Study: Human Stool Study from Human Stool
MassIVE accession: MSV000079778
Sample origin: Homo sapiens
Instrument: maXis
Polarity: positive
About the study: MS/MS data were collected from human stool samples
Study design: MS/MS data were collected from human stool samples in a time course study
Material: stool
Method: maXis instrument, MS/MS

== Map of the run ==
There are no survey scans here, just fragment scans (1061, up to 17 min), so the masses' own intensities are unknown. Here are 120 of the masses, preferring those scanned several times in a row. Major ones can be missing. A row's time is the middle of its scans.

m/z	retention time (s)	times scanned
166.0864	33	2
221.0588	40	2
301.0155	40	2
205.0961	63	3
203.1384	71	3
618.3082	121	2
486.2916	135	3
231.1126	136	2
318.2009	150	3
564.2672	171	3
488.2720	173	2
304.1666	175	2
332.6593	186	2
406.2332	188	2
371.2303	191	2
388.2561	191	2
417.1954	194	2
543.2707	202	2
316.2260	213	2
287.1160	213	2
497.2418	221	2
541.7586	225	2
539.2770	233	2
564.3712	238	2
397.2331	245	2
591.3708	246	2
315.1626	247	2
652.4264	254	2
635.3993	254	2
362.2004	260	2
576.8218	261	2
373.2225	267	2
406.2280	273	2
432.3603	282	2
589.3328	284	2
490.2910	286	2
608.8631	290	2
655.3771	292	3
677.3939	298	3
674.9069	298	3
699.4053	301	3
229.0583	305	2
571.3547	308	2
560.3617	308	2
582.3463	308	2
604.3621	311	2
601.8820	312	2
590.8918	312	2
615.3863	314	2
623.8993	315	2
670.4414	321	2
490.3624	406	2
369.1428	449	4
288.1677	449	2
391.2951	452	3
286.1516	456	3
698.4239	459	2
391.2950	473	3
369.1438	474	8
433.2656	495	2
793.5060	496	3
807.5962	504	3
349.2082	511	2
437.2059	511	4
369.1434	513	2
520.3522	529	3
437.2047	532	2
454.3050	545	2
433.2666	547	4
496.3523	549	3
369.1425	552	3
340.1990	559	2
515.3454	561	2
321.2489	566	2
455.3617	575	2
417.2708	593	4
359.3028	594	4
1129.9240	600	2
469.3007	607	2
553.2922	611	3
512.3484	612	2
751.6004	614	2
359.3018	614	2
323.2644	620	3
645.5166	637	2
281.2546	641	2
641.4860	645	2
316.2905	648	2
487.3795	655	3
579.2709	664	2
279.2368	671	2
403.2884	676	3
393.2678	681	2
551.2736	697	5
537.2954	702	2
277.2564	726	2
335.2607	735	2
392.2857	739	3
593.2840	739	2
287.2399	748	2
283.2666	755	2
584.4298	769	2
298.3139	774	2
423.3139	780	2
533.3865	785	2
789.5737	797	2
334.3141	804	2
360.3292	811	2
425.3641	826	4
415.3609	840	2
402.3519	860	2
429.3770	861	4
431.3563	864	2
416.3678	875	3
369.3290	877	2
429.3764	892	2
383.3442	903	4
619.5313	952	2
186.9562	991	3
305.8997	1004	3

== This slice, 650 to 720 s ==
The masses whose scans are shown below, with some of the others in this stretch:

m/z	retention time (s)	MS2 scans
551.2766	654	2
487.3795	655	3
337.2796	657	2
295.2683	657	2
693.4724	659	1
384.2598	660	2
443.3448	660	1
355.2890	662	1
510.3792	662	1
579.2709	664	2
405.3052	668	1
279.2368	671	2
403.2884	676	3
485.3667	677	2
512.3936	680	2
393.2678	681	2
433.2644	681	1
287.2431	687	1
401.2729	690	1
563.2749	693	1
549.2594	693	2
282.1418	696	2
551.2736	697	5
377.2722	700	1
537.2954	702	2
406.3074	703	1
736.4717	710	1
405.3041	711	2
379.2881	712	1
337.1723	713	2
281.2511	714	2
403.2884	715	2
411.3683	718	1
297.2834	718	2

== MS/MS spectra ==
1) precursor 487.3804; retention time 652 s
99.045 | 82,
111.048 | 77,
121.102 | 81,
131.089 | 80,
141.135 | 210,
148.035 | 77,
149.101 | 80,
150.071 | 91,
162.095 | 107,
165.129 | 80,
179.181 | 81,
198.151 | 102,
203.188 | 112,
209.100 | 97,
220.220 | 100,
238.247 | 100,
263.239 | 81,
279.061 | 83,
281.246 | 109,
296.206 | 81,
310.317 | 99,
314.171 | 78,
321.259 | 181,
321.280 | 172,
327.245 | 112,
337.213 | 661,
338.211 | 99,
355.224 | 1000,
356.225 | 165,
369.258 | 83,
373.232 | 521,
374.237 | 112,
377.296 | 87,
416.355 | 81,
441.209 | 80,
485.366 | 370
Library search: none. Formula: undetermined. Small ions: 165.129 C11H17O+, 121.102 C9H13+.

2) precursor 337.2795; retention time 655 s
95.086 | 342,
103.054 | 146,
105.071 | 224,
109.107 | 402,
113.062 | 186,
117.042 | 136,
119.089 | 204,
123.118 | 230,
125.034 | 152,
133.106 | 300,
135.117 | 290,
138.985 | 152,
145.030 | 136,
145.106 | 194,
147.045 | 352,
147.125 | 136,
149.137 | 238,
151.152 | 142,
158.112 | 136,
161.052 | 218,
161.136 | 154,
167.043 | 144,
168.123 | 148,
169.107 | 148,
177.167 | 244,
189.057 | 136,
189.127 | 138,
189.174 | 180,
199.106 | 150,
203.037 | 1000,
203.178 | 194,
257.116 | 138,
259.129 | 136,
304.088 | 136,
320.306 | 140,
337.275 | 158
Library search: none. Formula: undetermined. Small ions: 147.125 C5H15N4O+, 135.117 C10H15+, 123.118 C9H15+, 95.086 C7H11+.

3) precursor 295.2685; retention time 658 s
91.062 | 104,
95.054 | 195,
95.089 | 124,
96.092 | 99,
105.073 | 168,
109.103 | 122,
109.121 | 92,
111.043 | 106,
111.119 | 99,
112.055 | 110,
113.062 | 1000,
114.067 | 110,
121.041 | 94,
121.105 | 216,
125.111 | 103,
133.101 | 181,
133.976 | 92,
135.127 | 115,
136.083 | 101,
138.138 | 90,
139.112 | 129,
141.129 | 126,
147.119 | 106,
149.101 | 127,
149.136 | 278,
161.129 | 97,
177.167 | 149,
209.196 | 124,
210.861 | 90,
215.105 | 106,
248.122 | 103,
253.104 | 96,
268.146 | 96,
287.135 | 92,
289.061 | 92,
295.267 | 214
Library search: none. Formula: undetermined.

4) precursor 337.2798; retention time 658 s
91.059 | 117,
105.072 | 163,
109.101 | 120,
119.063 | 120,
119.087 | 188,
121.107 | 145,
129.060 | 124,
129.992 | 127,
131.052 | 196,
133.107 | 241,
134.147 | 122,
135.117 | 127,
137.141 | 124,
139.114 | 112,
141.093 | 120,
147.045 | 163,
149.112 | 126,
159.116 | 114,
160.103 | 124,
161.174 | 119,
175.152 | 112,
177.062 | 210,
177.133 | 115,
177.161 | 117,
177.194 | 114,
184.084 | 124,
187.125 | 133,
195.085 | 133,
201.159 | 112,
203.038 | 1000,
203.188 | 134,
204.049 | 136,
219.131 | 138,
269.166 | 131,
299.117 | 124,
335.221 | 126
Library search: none. Formula: undetermined. Small ions: 135.117 C10H15+.

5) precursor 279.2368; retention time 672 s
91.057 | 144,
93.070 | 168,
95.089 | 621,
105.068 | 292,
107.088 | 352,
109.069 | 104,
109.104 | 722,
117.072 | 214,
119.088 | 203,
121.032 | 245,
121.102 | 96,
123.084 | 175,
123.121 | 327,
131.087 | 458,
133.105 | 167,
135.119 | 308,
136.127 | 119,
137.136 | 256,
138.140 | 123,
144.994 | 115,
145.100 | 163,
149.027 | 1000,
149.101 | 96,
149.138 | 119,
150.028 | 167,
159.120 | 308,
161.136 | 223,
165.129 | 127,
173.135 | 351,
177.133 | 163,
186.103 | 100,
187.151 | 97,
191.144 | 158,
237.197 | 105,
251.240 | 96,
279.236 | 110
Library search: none. Formula: undetermined. Small ions: 149.138 C5H17N4O+.

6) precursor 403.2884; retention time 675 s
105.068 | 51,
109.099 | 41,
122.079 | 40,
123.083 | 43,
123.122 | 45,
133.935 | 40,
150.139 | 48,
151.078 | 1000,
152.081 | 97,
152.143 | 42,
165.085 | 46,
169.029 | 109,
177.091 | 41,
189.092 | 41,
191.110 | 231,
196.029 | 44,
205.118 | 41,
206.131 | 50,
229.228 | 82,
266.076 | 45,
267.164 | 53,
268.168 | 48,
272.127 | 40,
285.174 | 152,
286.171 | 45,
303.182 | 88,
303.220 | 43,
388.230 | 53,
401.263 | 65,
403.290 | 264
Best ion formula, uncertain: C25H39O4+. This scan alone may not settle the call. Much of the strong signal is not assigned to this ion.

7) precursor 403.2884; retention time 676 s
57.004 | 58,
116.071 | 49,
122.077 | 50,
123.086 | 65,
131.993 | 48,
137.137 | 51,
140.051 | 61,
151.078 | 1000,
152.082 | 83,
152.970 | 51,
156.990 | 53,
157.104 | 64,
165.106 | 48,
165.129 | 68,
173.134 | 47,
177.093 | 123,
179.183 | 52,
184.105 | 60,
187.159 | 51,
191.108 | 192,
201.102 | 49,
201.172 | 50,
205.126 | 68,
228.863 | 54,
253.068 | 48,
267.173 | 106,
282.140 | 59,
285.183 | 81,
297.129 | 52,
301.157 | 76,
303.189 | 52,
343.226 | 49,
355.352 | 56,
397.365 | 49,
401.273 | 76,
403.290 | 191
Best ion formula, uncertain: C25H39O4+. This scan alone may not settle the call. Much of the strong signal is not assigned to this ion.

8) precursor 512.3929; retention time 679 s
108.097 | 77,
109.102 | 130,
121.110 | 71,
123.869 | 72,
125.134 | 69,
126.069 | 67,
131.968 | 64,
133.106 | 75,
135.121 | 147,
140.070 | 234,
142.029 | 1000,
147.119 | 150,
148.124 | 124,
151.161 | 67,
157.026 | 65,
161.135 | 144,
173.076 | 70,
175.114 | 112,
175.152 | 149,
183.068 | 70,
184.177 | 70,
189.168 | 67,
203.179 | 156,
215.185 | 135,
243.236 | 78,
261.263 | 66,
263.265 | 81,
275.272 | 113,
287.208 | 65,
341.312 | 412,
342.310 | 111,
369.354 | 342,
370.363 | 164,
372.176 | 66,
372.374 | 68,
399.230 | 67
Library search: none. Formula: undetermined. Small ions: 125.134 C9H17+, 109.102 C8H13+.

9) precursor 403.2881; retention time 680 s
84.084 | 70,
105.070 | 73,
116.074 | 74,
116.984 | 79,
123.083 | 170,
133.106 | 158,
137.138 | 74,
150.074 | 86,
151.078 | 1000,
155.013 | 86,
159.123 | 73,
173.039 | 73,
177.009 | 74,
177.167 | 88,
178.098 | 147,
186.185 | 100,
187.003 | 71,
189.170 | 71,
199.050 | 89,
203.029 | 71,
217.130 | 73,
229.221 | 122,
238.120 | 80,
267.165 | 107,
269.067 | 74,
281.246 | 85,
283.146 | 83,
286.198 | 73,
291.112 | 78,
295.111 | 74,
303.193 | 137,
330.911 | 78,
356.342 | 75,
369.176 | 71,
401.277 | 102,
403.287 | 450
Best ion formula, uncertain: C25H39O4+. This scan alone may not settle the call. Much of the strong signal is not assigned to this ion.

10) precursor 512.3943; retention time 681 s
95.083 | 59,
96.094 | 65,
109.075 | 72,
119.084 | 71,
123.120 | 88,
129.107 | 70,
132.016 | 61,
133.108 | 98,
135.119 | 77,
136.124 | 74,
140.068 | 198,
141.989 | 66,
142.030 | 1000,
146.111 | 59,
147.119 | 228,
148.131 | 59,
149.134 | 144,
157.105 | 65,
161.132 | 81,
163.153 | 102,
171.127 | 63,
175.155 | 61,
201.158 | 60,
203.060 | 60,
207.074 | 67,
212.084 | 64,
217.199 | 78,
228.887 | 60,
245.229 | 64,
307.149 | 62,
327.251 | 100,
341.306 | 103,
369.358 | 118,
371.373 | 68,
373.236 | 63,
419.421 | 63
Best ion formula, uncertain: C29H54NO6+.
Annotated peaks:
  119.084 C9H11+
  149.134 C11H17+
  161.132 C12H17+
  245.229 C18H29+
  327.251 C19H35O4+
  341.306 C21H41O3+

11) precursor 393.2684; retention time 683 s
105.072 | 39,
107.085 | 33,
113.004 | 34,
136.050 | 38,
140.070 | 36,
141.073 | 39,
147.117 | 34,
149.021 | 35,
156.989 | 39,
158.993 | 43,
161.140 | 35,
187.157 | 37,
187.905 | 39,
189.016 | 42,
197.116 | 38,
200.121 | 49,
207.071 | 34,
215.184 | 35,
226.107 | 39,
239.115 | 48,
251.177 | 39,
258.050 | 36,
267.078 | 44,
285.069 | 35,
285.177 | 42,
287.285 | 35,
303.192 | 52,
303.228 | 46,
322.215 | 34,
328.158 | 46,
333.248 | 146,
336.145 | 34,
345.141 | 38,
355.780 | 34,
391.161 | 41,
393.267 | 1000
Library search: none. Formula: undetermined. Neutral losses: C2H4O2 to 333.248. Small ions: 161.140 C6H17N4O+.

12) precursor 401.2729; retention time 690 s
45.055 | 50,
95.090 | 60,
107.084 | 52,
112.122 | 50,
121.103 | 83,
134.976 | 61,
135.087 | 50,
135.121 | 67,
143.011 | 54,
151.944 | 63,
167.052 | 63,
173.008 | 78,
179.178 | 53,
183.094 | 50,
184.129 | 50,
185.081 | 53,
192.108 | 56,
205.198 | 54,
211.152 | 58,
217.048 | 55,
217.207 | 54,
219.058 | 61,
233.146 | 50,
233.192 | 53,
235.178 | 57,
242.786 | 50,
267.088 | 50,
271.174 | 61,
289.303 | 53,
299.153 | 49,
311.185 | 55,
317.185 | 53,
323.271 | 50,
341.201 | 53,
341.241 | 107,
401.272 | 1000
Best ion formula, uncertain: C25H37O4+. This scan alone may not settle the call.

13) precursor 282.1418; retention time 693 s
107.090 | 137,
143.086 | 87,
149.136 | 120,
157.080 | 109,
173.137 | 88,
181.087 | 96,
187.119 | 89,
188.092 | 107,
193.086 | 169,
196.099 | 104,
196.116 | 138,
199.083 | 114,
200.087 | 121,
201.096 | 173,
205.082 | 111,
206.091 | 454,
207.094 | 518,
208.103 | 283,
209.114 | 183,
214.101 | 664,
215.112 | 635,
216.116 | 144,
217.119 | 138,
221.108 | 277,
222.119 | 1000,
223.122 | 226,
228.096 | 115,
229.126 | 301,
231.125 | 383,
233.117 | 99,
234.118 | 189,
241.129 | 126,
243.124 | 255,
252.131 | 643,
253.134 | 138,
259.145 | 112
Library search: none. Formula: undetermined. Neutral losses: CH2O to 252.131, C2H4O2 to 222.119.

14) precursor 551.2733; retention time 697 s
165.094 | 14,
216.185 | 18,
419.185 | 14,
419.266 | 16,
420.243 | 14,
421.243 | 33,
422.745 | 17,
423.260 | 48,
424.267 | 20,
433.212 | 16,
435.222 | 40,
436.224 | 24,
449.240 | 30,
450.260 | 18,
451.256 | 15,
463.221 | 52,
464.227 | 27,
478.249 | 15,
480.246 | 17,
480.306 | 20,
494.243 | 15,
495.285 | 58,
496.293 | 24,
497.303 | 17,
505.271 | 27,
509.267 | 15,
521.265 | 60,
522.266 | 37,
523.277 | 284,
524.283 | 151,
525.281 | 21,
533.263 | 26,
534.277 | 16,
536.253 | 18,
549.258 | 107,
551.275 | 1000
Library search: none. Formula: undetermined. Neutral losses: CO to 523.277, CH2O to 521.265.

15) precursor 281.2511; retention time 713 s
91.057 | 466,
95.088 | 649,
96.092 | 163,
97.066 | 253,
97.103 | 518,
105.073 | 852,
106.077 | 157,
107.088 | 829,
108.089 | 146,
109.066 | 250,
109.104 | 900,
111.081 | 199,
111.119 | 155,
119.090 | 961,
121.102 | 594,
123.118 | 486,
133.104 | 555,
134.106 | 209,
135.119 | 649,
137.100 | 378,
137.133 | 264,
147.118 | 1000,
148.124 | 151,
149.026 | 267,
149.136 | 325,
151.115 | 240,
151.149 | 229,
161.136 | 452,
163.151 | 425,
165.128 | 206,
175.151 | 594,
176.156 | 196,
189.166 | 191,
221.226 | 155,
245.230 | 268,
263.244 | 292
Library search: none. Formula: undetermined. Neutral losses: 2 H2O to 245.230. Small ions: 151.149 C11H19+, 137.133 C10H17+, 123.118 C9H15+, 121.102 C9H13+.

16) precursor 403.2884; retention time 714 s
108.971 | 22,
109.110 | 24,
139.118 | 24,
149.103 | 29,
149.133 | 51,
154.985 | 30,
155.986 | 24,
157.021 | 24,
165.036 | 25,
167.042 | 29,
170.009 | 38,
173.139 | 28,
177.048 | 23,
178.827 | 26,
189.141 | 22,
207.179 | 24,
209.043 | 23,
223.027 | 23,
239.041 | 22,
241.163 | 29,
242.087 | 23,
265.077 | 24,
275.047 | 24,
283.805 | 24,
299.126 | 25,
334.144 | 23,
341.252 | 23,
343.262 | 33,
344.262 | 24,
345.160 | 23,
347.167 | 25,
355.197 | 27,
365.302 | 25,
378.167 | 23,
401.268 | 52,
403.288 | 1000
Best ion formula, uncertain: C25H39O4+. This scan alone may not settle the call.

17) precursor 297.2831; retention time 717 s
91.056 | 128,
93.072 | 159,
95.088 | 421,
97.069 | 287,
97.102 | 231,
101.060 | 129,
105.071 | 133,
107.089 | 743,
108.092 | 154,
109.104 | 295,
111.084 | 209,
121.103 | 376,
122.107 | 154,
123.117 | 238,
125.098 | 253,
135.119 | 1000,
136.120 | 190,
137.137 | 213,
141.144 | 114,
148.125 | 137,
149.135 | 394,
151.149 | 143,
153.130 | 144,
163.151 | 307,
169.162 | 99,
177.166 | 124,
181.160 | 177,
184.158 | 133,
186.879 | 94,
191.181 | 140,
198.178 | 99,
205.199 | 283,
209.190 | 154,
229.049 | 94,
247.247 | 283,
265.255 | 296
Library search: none. Formula: undetermined. Small ions: 151.149 C11H19+, 97.102 C7H13+.

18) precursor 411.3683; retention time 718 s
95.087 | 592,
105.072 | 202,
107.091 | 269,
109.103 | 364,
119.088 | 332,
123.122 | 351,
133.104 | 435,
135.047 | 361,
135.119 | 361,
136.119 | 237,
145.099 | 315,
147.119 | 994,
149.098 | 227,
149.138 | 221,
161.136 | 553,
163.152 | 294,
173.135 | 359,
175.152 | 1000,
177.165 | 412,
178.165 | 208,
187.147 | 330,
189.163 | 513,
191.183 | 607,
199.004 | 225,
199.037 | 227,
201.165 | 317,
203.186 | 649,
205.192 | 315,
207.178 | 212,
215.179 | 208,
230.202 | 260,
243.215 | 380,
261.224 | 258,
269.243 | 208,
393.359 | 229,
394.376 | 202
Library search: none. Formula: undetermined. Neutral losses: H2O to 393.359. Small ions: 135.119 C10H15+, 95.087 C7H11+.

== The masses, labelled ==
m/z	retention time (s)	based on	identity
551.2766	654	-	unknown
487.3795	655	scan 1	unknown
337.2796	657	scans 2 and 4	unknown
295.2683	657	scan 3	unknown
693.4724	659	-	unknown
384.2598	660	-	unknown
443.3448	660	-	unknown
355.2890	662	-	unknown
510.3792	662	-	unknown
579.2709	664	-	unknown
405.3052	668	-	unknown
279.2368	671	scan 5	unknown
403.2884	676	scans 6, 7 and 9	tentatively C25H39O4+ (the spectrum may be mixed)
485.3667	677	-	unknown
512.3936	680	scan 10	tentatively C29H54NO6+
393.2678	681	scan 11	unknown
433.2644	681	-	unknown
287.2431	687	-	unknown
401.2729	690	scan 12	tentatively C25H37O4+
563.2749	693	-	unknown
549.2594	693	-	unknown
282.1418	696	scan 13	unknown
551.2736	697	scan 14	unknown
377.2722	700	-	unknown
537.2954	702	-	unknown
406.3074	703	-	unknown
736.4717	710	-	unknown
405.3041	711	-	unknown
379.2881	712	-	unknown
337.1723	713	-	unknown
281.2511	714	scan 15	unknown
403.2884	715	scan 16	tentatively C25H39O4+
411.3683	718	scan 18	unknown
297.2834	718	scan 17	unknown